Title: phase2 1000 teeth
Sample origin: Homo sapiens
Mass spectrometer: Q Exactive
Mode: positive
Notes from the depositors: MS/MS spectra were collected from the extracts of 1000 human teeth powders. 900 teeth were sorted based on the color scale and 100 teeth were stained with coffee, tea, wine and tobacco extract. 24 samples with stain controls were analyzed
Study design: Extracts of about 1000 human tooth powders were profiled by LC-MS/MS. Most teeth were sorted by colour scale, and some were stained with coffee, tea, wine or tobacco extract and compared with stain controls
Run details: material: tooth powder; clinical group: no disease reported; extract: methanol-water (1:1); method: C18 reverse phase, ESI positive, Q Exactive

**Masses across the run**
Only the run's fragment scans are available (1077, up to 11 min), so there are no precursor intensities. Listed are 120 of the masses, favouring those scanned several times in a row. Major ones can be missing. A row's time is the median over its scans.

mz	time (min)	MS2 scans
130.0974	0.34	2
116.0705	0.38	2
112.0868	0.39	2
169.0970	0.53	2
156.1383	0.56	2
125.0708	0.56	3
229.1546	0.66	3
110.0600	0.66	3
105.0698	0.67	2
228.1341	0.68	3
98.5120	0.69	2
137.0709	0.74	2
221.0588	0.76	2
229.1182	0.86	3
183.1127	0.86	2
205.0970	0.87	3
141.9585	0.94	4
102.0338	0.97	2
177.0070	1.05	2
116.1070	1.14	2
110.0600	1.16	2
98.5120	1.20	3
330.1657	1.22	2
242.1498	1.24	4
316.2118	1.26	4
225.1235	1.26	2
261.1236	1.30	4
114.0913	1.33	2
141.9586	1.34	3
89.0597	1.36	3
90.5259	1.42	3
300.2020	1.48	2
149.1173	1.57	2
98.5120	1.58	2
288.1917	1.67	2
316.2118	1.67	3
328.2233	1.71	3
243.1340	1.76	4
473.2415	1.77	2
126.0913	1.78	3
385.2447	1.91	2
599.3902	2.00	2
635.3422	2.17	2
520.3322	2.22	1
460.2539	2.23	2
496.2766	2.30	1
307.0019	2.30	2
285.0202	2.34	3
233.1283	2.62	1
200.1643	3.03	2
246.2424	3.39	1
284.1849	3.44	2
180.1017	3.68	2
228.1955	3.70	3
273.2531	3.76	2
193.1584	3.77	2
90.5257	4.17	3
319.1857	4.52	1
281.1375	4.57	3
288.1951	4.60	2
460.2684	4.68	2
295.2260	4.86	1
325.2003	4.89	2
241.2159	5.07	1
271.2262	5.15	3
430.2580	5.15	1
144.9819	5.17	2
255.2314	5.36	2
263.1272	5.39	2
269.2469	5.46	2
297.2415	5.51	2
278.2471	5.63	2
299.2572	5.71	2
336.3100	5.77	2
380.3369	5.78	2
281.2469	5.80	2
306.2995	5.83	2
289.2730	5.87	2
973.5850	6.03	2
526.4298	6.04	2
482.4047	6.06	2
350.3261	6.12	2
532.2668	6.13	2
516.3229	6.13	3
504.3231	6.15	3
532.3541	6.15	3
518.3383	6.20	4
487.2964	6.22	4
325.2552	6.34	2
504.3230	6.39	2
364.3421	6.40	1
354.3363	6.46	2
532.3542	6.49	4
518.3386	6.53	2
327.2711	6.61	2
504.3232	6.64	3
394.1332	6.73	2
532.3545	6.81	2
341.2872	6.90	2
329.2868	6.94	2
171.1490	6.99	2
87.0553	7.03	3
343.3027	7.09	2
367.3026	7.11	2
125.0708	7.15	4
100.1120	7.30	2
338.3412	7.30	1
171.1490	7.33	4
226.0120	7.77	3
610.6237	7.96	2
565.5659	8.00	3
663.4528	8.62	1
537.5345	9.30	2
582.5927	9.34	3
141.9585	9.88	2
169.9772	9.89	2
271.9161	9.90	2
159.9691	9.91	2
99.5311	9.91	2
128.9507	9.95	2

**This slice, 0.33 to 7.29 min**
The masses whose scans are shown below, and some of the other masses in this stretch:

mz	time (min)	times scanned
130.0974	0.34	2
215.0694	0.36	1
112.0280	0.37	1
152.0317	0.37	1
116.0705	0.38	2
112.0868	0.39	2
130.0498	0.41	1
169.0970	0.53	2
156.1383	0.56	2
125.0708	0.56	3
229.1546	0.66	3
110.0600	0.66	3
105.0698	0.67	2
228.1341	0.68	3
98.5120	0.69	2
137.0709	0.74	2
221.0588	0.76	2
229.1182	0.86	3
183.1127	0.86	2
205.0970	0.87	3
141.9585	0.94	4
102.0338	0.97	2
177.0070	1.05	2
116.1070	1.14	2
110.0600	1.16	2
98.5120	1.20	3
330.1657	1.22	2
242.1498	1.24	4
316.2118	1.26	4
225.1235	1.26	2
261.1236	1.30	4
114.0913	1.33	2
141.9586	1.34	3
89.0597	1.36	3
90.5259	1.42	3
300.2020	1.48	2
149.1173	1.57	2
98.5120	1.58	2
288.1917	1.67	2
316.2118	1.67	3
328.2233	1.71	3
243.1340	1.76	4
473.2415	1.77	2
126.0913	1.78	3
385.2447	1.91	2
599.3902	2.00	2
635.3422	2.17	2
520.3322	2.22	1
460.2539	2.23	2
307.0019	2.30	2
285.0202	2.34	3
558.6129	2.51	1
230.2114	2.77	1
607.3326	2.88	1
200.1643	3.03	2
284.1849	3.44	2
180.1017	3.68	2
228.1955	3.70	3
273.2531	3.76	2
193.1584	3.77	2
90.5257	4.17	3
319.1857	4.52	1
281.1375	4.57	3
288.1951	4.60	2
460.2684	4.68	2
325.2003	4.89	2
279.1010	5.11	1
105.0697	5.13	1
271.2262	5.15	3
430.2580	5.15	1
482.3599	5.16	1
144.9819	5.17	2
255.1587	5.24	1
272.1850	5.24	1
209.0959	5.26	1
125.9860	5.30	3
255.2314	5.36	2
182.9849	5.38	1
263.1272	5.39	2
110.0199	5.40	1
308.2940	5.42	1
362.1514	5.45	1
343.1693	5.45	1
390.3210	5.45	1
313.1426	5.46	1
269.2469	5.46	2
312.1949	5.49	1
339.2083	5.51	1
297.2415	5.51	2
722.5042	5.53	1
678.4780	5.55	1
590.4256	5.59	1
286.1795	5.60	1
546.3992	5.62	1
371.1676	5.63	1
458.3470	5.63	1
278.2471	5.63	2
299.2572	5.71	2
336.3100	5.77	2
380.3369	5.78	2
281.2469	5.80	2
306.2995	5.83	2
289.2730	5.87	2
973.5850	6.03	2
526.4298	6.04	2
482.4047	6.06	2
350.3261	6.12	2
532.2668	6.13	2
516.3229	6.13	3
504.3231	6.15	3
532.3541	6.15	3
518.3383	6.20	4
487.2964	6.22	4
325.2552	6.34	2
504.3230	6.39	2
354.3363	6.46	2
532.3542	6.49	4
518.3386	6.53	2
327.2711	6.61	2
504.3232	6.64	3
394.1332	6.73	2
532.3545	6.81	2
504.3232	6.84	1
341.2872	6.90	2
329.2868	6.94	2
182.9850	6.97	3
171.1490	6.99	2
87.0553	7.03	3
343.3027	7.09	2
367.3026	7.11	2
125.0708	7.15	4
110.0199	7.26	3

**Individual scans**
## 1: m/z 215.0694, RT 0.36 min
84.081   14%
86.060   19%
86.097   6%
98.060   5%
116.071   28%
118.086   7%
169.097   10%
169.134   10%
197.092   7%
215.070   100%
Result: Small ions: 118.086 C5H12NO2+, 98.060 C5H8NO+, 86.097 C5H12N+, 86.060 C4H8NO+, 84.081 C5H10N+. Possible markers: 86.097 (leucine or isoleucine immonium), 84.081 (lysine or pipecolate immonium). Formula: undetermined. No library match.

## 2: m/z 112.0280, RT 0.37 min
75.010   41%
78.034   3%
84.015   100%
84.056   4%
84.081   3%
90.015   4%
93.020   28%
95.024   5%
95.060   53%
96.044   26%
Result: Formula: undetermined. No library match.

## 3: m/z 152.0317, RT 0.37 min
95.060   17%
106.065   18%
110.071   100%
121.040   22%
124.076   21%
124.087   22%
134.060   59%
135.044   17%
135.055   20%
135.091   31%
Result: Composition C5H7NNaO3+; not identified further. This ion alone may not settle the call.

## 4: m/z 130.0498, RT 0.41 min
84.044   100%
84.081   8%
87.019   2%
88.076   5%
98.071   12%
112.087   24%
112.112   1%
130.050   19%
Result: Losses from the precursor: CH2O2 to 84.044. [M+H]+ of C5H7NO3, probably Pyroglutamic acid, O=C1CCC(C(=O)O)N1. Estimated probability 0.76. Class: Carboxylic acids and derivatives.
Ranked candidates: 0.76 Pyroglutamic acid, O=C1CCC(C(=O)O)N1 as [M+H]+; 0.05 glutamic acid, NC(CCC(=O)O)C(=O)O as [M+H-H2O]+; 0.19 not listed

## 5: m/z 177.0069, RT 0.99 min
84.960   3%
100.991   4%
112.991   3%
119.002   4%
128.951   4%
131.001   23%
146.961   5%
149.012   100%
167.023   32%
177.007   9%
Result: Likely metal adduct ion. Estimated probability 0.97.

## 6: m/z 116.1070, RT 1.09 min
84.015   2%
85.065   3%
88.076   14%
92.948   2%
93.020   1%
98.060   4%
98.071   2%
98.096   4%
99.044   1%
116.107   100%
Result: Losses from the precursor: H2O to 98.096, C2H4 to 88.076, CH5N to 85.065. Composition C6H14NO+; not identified further. This scan alone may not settle the call. Estimated probability 0.98.

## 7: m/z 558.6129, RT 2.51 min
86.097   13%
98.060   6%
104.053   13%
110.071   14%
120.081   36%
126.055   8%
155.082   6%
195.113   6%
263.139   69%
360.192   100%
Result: Small ions: 155.082 C7H11N2O2+, 126.055 C6H8NO2+, 120.081 C8H10N+, 110.071 C5H8N3+, 86.097 C5H12N+. Possible markers: 120.081 (phenylalanine immonium). Formula: undetermined. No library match.

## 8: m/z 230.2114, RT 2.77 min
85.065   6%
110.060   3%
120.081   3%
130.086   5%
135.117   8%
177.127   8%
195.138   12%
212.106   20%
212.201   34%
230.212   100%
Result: Losses from the precursor: H2O to 212.201. Tentative composition C13H28NO2+. Estimated probability 0.79.
Ranked candidates for C13H27NO2 [M+H]+: 0.11 11-(ethylamino)undecanoic acid, CCNCCCCCCCCCCC(=O)O; 0.05 12-(methylamino)dodecanoic acid, CNCCCCCCCCCCCC(=O)O; 0.84 not listed

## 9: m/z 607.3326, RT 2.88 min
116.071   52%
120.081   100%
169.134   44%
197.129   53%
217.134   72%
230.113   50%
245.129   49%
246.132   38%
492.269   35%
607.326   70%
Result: C33H44N5O6+; most likely C33H43N5O6 as [M+H]+. No structure assigned. What was isolated is the M+1 isotope of that ion. Estimated probability 0.71.

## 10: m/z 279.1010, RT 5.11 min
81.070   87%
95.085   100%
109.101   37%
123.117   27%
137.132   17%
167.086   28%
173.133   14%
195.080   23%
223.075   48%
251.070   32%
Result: Losses from the precursor: C2H4 to 251.070. Tentative composition C18H15O3+. Estimated probability 0.76.

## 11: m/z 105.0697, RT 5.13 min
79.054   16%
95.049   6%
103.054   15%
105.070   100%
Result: Composition C8H9+; not identified further.

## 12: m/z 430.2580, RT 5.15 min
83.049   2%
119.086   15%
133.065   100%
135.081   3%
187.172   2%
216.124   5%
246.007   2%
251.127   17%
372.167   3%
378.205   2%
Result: Tentative composition C25H36NO5+. Estimated probability 0.66.

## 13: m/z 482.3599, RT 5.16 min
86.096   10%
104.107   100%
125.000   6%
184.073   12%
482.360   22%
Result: Assigned product ions: 184.073 C5H15NO4P+, 125.000 C2H6O4P+, 104.107 C5H14NO+, 86.096 C5H12N+. Likely the lipid LPC O-16:0 (C24H52NO6P, [M+H]+). Estimated probability 0.84.

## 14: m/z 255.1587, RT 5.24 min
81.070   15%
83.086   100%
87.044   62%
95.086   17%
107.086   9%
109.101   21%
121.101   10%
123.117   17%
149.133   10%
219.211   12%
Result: Losses from the precursor: C5H8O4 to 123.117, C6H10O4 to 109.101. C14H23O4+; most likely C14H22O4 as [M+H]+. No structure assigned. Estimated probability 0.86.
Ranked candidates for C14H22O4 [M+H]+: 0.47 6-(2-methylprop-2-enoyloxy)hexyl 2-methylprop-2-enoate, C=C(C)C(=O)OCCCCCCOC(=O)C(=C)C; 0.13 6-but-2-enoyloxyhexyl but-2-enoate, CC=CC(=O)OCCCCCCOC(=O)C=CC; 0.04 C=C(C)C(=O)OCCC(C)CCOC(=O)C(=C)C; 0.36 not listed

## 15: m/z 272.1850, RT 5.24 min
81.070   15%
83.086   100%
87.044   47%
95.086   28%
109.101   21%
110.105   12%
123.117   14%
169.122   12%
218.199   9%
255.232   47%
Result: Appears at about the same time as scan 14, and together they fit one molecule, C14H22O4, as [M+H]+ there and [M+NH4]+ here. So this ion is probably C14H26NO4+.
Ranked candidates for C14H22O4 [M+NH4]+: 0.25 6-(2-methylprop-2-enoyloxy)hexyl 2-methylprop-2-enoate, C=C(C)C(=O)OCCCCCCOC(=O)C(=C)C; 0.04 6-but-2-enoyloxyhexyl but-2-enoate, CC=CC(=O)OCCCCCCOC(=O)C=CC; 0.71 not listed

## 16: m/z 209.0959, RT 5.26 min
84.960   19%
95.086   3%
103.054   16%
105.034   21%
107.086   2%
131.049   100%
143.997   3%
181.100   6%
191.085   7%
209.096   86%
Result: Losses from the precursor: C6H6 to 131.049. Fragments: 131.049 C9H7O+, 105.034 C7H5O+, 103.054 C8H7+. [M+H]+ of C15H12O; best candidate, uncertain: Chalcone, O=C(C=Cc1ccccc1)c1ccccc1. Estimated probability 0.57.
Ranked candidates for C15H12O [M+H]+: 0.57 Chalcone, O=C(C=Cc1ccccc1)c1ccccc1; 0.05 3,3-diphenylprop-1-en-1-one, O=C=CC(c1ccccc1)c1ccccc1; 0.38 not listed

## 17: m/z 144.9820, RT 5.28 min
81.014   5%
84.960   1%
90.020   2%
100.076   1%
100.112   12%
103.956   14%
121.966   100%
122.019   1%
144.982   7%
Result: Likely inorganic or metal-containing ion. This scan alone may not settle the call. Estimated probability 0.78.

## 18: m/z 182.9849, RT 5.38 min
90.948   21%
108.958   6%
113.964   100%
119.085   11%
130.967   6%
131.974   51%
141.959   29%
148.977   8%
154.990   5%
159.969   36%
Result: Likely inorganic or metal-containing ion. Estimated probability 0.80.

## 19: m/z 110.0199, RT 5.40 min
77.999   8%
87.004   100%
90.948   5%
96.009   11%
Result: Likely inorganic or metal-containing ion. Estimated probability 0.92.

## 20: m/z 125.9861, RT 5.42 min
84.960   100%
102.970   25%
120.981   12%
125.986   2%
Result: Probably not a sample metabolite as such: calcium adduct ion, CaC3H4NO2+. Estimated probability 0.65.

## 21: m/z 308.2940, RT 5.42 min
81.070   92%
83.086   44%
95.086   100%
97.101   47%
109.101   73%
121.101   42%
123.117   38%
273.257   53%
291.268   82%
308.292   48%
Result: Losses from the precursor: NH3 to 291.268, H2O + NH3 to 273.257. A weak lead: FA 20:2 amide, C20H37NO, [M+H]+. Estimated probability 0.50.

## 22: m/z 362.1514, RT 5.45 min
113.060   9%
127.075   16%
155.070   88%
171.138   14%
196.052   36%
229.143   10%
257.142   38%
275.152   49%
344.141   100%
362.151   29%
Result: Losses from the precursor: H2O to 344.141. C20H25ClNO3+; most likely C20H24ClNO3 as [M+H]+. No structure assigned. This scan alone may not settle the call. Estimated probability 0.86.

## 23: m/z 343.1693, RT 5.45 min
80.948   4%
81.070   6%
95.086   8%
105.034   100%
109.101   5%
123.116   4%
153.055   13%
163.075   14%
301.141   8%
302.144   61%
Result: Tentative composition C19H28NaO2S+. This ion alone may not settle the call. Estimated probability 0.61.

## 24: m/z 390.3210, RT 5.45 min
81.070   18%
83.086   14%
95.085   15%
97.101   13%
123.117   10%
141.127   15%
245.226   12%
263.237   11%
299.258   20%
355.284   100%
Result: Losses from the precursor: H2O + NH3 to 355.284, C3H9NO2 to 299.258. Assigned product ions: 355.284 C21H39O4+, 299.258 C18H35O3+, 141.127 C9H17O+, 95.085 C7H11+, 83.086 C6H11+, 81.070 C6H9+. Likely the lipid MG 18:1;O (C21H40O5, [M+NH4]+). Estimated probability 0.74.

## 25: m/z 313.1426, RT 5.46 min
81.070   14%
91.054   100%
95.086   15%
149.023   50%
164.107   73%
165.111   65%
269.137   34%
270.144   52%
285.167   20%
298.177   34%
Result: Assigned ions: 149.023 C8H5O3+, 95.086 C7H11+, 91.054 C7H7+. C19H21O4+; most likely C19H20O4 as [M+H]+. No structure assigned.

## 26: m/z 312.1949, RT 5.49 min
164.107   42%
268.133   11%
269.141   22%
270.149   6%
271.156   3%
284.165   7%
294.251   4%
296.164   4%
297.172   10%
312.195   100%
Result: Losses from the precursor: C2H4 to 284.165, C3H6 to 270.149. Tentatively CC1=CC(=O)C(C(C)C)=CC1=Nc1cc(C(C)C)c(O)cc1C or a related isomer (C20H25NO2, [M+H]+). Estimated probability 0.51.
Ranked candidates for C20H25NO2 [M+H]+: 0.41 CC1=CC(=O)C(C(C)C)=CC1=Nc1cc(C(C)C)c(O)cc1C; 0.59 not listed

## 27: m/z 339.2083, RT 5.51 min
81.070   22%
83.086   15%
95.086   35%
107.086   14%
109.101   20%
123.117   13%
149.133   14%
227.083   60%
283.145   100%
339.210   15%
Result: Losses from the precursor: C4H8 to 283.145. Small ions: 149.133 C11H17+, 109.101 C8H13+, 95.086 C7H11+, 83.086 C6H11+, 81.070 C6H9+. Tentative formulas, best first: C20H32ClO2+ 0.20. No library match.

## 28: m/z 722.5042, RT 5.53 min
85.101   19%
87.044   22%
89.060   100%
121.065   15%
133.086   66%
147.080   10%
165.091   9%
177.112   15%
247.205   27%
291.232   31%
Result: Tentatively CCCCCCCCCc1ccc(OCCOCCOCCOCCOCCOCCOCCOCCOCCOCCOCCO)cc1 or a related isomer (C37H68O12, [M+NH4]+). Estimated probability 0.52. Class: Phenol ethers.
Ranked candidates for C37H68O12 [M+NH4]+: 0.37 CCCCCCCCCc1ccc(OCCOCCOCCOCCOCCOCCOCCOCCOCCOCCOCCO)cc1; 0.11 CCCCCCC(C)(C)c1ccc(OCCOCCOCCOCCOCCOCCOCCOCCOCCOCCOCCO)cc1; 0.06 CCC(C)CCC(CC)c1ccc(OCCOCCOCCOCCOCCOCCOCCOCCOCCOCCOCCO)cc1; 0.46 not listed

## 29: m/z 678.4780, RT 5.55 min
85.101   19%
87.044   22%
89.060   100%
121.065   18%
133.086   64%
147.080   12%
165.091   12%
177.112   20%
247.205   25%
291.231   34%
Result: Tentatively CCCCCCCCCc1ccc(OCCOCCOCCOCCOCCOCCOCCOCCOCCOCCO)cc1 or a related isomer (C35H64O11, [M+NH4]+). Estimated probability 0.52.
Ranked candidates for C35H64O11 [M+NH4]+: 0.18 CCCCCCCCCc1ccc(OCCOCCOCCOCCOCCOCCOCCOCCOCCOCCO)cc1; 0.14 CCCCCCC(C)(C)c1ccc(OCCOCCOCCOCCOCCOCCOCCOCCOCCOCCO)cc1; 0.06 CC(C)CC(C)CC(C)c1ccc(OCCOCCOCCOCCOCCOCCOCCOCCOCCOCCO)cc1; 0.62 not listed

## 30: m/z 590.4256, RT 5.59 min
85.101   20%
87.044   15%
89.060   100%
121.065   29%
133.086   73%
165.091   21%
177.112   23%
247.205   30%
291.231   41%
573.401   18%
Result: Losses from the precursor: NH3 to 573.401. Tentatively CCCCCCCCCc1ccc(OCCOCCOCCOCCOCCOCCOCCOCCO)cc1 or a related isomer (C31H56O9, [M+NH4]+). Estimated probability 0.52.
Ranked candidates for C31H56O9 [M+NH4]+: 0.30 CCCCCCCCCc1ccc(OCCOCCOCCOCCOCCOCCOCCOCCO)cc1; 0.20 CCCCCCC(C)(C)c1ccc(OCCOCCOCCOCCOCCOCCOCCOCCO)cc1; 0.50 not listed

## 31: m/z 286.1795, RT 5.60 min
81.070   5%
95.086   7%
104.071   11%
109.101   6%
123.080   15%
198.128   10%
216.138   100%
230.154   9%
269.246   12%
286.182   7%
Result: Peaks explained: 216.138 C14H18NO+, 123.080 C8H11O+, 104.071 C4H10NO2+. Tentative composition C18H24NO2+. Estimated probability 0.85.

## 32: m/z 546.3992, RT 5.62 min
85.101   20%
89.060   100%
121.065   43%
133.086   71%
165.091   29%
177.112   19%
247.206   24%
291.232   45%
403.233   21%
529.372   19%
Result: Losses from the precursor: NH3 to 529.372. Tentatively CCCCCCCCCc1ccc(OCCOCCOCCOCCOCCOCCOCCO)cc1 or a related isomer (C29H52O8, [M+NH4]+). Estimated probability 0.52.
Ranked candidates for C29H52O8 [M+NH4]+: 0.22 CCCCCCCCCc1ccc(OCCOCCOCCOCCOCCOCCOCCO)cc1; 0.18 CCCCCCC(C)(C)c1ccc(OCCOCCOCCOCCOCCOCCOCCO)cc1; 0.60 not listed

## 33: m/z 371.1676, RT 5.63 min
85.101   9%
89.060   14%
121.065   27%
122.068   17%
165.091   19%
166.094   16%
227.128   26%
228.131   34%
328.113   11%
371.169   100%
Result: Small ions: 121.065 C8H9O+, 89.060 C4H9O2+, 85.101 C6H13+. Possible markers: 89.060 (polyethylene glycol unit). Formula: undetermined. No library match.

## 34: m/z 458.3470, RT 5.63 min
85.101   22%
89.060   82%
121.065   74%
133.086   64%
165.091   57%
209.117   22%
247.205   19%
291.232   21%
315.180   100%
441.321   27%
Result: Losses from the precursor: NH3 to 441.321. C25H48NO6+; most likely C25H44O6 as [M+NH4]+. No structure assigned. Estimated probability 1.00.
Ranked candidates for C25H44O6 [M+NH4]+: 0.28 CCCCCCC(C)(C)c1ccc(OCCOCCOCCOCCOCCO)cc1; 0.14 CCCCCCCCCc1ccc(OCCOCCOCCOCCOCCO)cc1; 0.58 not listed

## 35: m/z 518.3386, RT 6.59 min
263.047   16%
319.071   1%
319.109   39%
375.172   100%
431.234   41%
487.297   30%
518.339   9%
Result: Losses from the precursor: CH5N to 487.297. Tentative formulas, best first: C30H49NO4P+ 0.37. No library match.

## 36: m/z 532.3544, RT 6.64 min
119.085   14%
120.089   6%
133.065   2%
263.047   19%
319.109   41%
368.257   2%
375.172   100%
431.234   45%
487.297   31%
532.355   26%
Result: Losses from the precursor: C2H7N to 487.297. Tentative composition C31H48NO6+. What was isolated is the M+2 isotope of that ion.

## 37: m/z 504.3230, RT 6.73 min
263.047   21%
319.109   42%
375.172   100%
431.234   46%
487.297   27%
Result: Losses from the precursor: NH3 to 487.297. Fragments: 431.234 C25H36O4P+, 375.172 C21H28O4P+. [M+NH4]+ of C29H43O4P; best candidate, uncertain: CC(C)(C)c1cc2c(c(C(C)(C)C)c1)OP(=O)(O)Oc1c(cc(C(C)(C)C)cc1C(C)(C)C)C2. Estimated probability 0.63.
Ranked candidates for C29H43O4P [M+NH4]+: 0.63 CC(C)(C)c1cc2c(c(C(C)(C)C)c1)OP(=O)(O)Oc1c(cc(C(C)(C)C)cc1C(C)(C)C)C2; 0.37 not listed

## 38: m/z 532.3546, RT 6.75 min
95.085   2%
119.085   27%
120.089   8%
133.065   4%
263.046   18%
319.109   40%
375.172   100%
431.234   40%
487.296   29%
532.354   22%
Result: Tentative composition C31H48NO6+. What was isolated is the M+2 isotope of that ion.

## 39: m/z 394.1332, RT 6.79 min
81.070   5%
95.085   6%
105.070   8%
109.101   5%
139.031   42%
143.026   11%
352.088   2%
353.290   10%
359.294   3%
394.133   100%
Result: Tentative composition C21H26Cl2NO2+. Estimated probability 0.51.

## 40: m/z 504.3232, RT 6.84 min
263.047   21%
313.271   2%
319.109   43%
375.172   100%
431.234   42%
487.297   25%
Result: Losses from the precursor: NH3 to 487.297. [M+NH4]+ of C29H43O4P; best candidate, uncertain: CC(C)(C)c1cc2c(c(C(C)(C)C)c1)OP(=O)(O)Oc1c(cc(C(C)(C)C)cc1C(C)(C)C)C2. Estimated probability 0.63.
Ranked candidates for C29H43O4P [M+NH4]+: 0.63 CC(C)(C)c1cc2c(c(C(C)(C)C)c1)OP(=O)(O)Oc1c(cc(C(C)(C)C)cc1C(C)(C)C)C2; 0.37 not listed

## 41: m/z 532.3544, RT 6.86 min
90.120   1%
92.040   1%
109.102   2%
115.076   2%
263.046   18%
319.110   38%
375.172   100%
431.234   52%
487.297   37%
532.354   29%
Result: Losses from the precursor: C2H7N to 487.297. Tentative composition C31H48NO6+. What was isolated is the M+2 isotope of that ion.

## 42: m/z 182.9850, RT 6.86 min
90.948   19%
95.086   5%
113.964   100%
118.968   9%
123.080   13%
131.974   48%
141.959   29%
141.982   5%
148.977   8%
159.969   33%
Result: Likely inorganic or metal-containing ion. Estimated probability 0.80.

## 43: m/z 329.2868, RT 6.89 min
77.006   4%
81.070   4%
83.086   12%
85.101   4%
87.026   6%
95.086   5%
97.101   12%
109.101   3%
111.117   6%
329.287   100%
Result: Assigned ions: 111.117 C8H15+, 97.101 C7H13+, 87.026 C4H7S+, 83.086 C6H11+. C20H41OS+; most likely C20H40OS as [M+H]+. No structure assigned. Estimated probability 0.75.

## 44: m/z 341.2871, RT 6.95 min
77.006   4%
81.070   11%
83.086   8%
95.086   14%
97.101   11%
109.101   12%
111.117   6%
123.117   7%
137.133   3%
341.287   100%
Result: Small ions: 109.101 C8H13+, 97.101 C7H13+, 95.086 C7H11+, 83.086 C6H11+, 81.070 C6H9+. Tentative formulas, best first: C21H41OS+ 0.43. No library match.

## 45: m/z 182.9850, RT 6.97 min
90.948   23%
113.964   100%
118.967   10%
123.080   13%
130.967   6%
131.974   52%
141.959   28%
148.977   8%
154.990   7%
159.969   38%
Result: Likely inorganic or metal-containing ion. Estimated probability 0.80.

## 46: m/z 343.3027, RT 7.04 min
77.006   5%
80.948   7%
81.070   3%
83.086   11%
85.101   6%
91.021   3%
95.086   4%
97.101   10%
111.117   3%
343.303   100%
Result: Small ions: 111.117 C8H15+, 97.101 C7H13+, 95.086 C7H11+, 85.101 C6H13+, 83.086 C6H11+. Formula: undetermined. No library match.

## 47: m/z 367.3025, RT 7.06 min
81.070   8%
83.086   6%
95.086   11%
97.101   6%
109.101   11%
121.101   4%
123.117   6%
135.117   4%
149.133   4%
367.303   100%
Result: Small ions: 109.101 C8H13+, 97.101 C7H13+, 95.086 C7H11+, 83.086 C6H11+, 81.070 C6H9+. Tentative formulas, best first: C23H43OS+ 0.50. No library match.

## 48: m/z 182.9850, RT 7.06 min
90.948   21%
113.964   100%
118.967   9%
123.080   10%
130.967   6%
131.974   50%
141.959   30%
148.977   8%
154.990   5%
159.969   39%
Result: Likely inorganic or metal-containing ion. Estimated probability 0.80.

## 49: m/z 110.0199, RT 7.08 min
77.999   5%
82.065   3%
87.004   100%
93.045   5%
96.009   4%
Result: Likely inorganic or metal-containing ion. This scan alone may not settle the call. Estimated probability 0.90.

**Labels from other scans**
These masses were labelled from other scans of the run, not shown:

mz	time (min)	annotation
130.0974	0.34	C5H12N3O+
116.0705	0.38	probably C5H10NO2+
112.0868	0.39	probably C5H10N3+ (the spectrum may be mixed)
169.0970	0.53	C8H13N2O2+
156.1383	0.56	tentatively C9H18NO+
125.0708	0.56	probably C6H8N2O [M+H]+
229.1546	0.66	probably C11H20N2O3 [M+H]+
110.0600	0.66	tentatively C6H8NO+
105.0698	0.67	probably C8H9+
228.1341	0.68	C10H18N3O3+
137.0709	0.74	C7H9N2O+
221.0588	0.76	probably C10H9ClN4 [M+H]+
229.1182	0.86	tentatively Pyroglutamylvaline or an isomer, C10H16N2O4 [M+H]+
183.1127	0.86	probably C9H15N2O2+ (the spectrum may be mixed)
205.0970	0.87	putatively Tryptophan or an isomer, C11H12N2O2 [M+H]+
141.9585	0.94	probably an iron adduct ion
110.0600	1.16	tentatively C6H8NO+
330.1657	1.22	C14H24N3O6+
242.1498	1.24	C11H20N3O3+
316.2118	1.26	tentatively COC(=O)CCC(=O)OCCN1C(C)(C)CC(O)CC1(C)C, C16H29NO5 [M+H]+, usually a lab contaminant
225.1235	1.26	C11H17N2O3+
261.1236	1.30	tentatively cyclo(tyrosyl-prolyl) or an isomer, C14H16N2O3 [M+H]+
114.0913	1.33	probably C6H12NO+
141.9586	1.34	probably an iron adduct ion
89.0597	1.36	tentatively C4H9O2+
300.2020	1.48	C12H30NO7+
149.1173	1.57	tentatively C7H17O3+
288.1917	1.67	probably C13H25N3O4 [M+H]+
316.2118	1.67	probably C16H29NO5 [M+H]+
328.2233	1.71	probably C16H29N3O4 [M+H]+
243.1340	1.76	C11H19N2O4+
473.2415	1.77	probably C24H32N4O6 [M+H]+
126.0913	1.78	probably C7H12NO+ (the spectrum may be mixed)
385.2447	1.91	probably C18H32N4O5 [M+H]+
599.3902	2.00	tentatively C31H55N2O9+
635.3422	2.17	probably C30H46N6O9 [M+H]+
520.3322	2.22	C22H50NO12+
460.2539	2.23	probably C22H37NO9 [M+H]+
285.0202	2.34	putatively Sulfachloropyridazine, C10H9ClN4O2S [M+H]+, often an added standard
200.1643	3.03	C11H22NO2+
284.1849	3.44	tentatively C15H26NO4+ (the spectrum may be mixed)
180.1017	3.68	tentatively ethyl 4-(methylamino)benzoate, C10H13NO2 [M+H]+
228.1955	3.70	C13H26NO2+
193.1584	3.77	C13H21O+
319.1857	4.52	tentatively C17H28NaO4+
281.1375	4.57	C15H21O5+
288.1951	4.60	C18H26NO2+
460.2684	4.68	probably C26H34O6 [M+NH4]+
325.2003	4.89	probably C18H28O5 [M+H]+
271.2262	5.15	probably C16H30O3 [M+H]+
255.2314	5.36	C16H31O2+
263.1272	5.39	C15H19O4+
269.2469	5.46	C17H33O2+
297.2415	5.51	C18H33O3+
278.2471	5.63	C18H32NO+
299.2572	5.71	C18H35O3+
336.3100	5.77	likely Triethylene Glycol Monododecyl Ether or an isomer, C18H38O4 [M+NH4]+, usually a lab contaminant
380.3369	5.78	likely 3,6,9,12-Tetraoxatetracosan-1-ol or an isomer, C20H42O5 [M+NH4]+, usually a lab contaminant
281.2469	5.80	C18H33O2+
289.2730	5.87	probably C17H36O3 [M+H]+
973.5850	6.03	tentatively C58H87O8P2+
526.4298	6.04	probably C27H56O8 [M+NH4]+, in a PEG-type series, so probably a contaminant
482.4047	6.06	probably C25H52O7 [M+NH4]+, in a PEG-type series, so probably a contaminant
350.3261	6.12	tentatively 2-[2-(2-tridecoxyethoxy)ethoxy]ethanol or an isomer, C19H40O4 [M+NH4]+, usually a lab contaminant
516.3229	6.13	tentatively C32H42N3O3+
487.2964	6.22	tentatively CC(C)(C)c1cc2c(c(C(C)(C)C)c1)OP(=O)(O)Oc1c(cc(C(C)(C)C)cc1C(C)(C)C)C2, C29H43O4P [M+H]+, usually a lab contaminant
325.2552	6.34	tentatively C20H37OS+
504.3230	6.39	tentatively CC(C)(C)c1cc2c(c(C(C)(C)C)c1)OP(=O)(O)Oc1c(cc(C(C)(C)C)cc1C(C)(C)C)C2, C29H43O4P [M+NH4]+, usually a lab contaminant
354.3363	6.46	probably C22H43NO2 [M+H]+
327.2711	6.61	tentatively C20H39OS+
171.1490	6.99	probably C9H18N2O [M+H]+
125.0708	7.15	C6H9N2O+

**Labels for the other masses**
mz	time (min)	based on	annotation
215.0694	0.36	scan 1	unassigned
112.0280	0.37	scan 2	unassigned
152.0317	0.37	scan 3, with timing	probably [M+Na]+ of the molecule that gives 130.0498 (likely Pyroglutamic acid)
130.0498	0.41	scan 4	likely Pyroglutamic acid, C5H7NO3 [M+H]+
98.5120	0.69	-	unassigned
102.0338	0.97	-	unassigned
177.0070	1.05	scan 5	probably a metal adduct ion
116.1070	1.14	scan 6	probably C6H14NO+
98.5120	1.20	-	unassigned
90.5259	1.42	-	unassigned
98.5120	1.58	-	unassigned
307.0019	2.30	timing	probably [M+Na]+ of the molecule that gives 285.0202 (putatively Sulfachloropyridazine), often an added standard
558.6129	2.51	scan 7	unassigned
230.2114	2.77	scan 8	tentatively C13H28NO2+
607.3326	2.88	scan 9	perhaps an isotope peak of C33H44N5O6+
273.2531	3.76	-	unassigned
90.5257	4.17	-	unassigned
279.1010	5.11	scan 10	tentatively C18H15O3+
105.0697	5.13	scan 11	probably C8H9+
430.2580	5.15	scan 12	tentatively C25H36NO5+
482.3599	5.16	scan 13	likely LPC O-16:0, C24H52NO6P [M+H]+
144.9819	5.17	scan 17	probably an inorganic or metal-containing ion
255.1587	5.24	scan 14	probably C14H22O4 [M+H]+
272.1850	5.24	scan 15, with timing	probably [M+NH4]+ of the molecule that gives 255.1587 (C14H22O4)
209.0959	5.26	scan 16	tentatively Chalcone, C15H12O [M+H]+
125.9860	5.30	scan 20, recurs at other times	probably a calcium adduct ion (perhaps background, or a peak's tail)
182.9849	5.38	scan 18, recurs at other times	probably an inorganic or metal-containing ion (perhaps background, or a peak's tail)
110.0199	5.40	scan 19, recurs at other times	probably an inorganic or metal-containing ion (perhaps background, or a peak's tail)
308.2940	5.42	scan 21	tentatively FA 20:2 amide, C20H37NO [M+H]+
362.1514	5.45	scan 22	probably C20H24ClNO3 [M+H]+
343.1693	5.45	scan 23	tentatively C19H28NaO2S+
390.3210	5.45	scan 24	likely MG 18:1;O, C21H40O5 [M+NH4]+
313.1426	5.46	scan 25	probably C19H20O4 [M+H]+
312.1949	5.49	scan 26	tentatively CC1=CC(=O)C(C(C)C)=CC1=Nc1cc(C(C)C)c(O)cc1C or an isomer, C20H25NO2 [M+H]+
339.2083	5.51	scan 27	unassigned
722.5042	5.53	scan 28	tentatively CCCCCCCCCc1ccc(OCCOCCOCCOCCOCCOCCOCCOCCOCCOCCOCCO)cc1 or an isomer, C37H68O12 [M+NH4]+, usually a lab contaminant
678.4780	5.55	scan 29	tentatively CCCCCCCCCc1ccc(OCCOCCOCCOCCOCCOCCOCCOCCOCCOCCO)cc1 or an isomer, C35H64O11 [M+NH4]+, usually a lab contaminant
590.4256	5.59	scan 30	tentatively CCCCCCCCCc1ccc(OCCOCCOCCOCCOCCOCCOCCOCCO)cc1 or an isomer, C31H56O9 [M+NH4]+, usually a lab contaminant
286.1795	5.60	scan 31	tentatively C18H24NO2+
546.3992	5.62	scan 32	tentatively CCCCCCCCCc1ccc(OCCOCCOCCOCCOCCOCCOCCO)cc1 or an isomer, C29H52O8 [M+NH4]+, usually a lab contaminant
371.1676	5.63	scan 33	unassigned
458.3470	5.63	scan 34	probably C25H44O6 [M+NH4]+, in a PEG-type series, so probably a contaminant
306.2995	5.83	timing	probably [M+NH4]+ of the molecule that gives 289.2730 (C17H36O3)
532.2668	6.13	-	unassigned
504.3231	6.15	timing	probably [M+NH4]+ of the molecule that gives 487.2964 (C29H43O4P), usually a lab contaminant
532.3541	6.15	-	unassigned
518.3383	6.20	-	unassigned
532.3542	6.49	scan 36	perhaps an isotope peak of C31H48NO6+
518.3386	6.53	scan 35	unassigned
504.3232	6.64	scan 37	tentatively CC(C)(C)c1cc2c(c(C(C)(C)C)c1)OP(=O)(O)Oc1c(cc(C(C)(C)C)cc1C(C)(C)C)C2, C29H43O4P [M+NH4]+, usually a lab contaminant
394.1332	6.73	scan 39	tentatively C21H26Cl2NO2+
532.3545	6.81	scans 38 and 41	perhaps an isotope peak of C31H48NO6+
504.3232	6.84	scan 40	tentatively CC(C)(C)c1cc2c(c(C(C)(C)C)c1)OP(=O)(O)Oc1c(cc(C(C)(C)C)cc1C(C)(C)C)C2, C29H43O4P [M+NH4]+, usually a lab contaminant
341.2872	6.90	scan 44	unassigned
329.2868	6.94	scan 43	probably C20H40OS [M+H]+
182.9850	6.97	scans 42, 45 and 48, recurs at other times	probably an inorganic or metal-containing ion (perhaps background, or a peak's tail)
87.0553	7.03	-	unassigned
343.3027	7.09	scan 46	unassigned
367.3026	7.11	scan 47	unassigned
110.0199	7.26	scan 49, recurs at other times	probably an inorganic or metal-containing ion (perhaps background, or a peak's tail)

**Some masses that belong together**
- At 0.41 min, 2 masses probably come from one molecule, likely Pyroglutamic acid (C5H7NO3): 130.0498 [M+H]+ and 152.0317 [M+Na]+.
- At 2.34 min, 2 masses probably come from one molecule, putatively Sulfachloropyridazine (C10H9ClN4O2S), often an added standard: 285.0202 [M+H]+ and 307.0019 [M+Na]+.
- At 5.24 min, 2 masses probably come from one molecule, C14H22O4: 255.1587 [M+H]+ and 272.1850 [M+NH4]+.
- At 5.87 min, 2 masses probably come from one molecule, C17H36O3: 289.2730 [M+H]+ and 306.2995 [M+NH4]+.
- At 6.22 min, 2 masses probably come from one molecule, tentatively CC(C)(C)c1cc2c(c(C(C)(C)C)c1)OP(=O)(O)Oc1c(cc(C(C)(C)C)cc1C(C)(C)C)C2 (C29H43O4P), usually a lab contaminant: 487.2964 [M+H]+ and 504.3231 [M+NH4]+.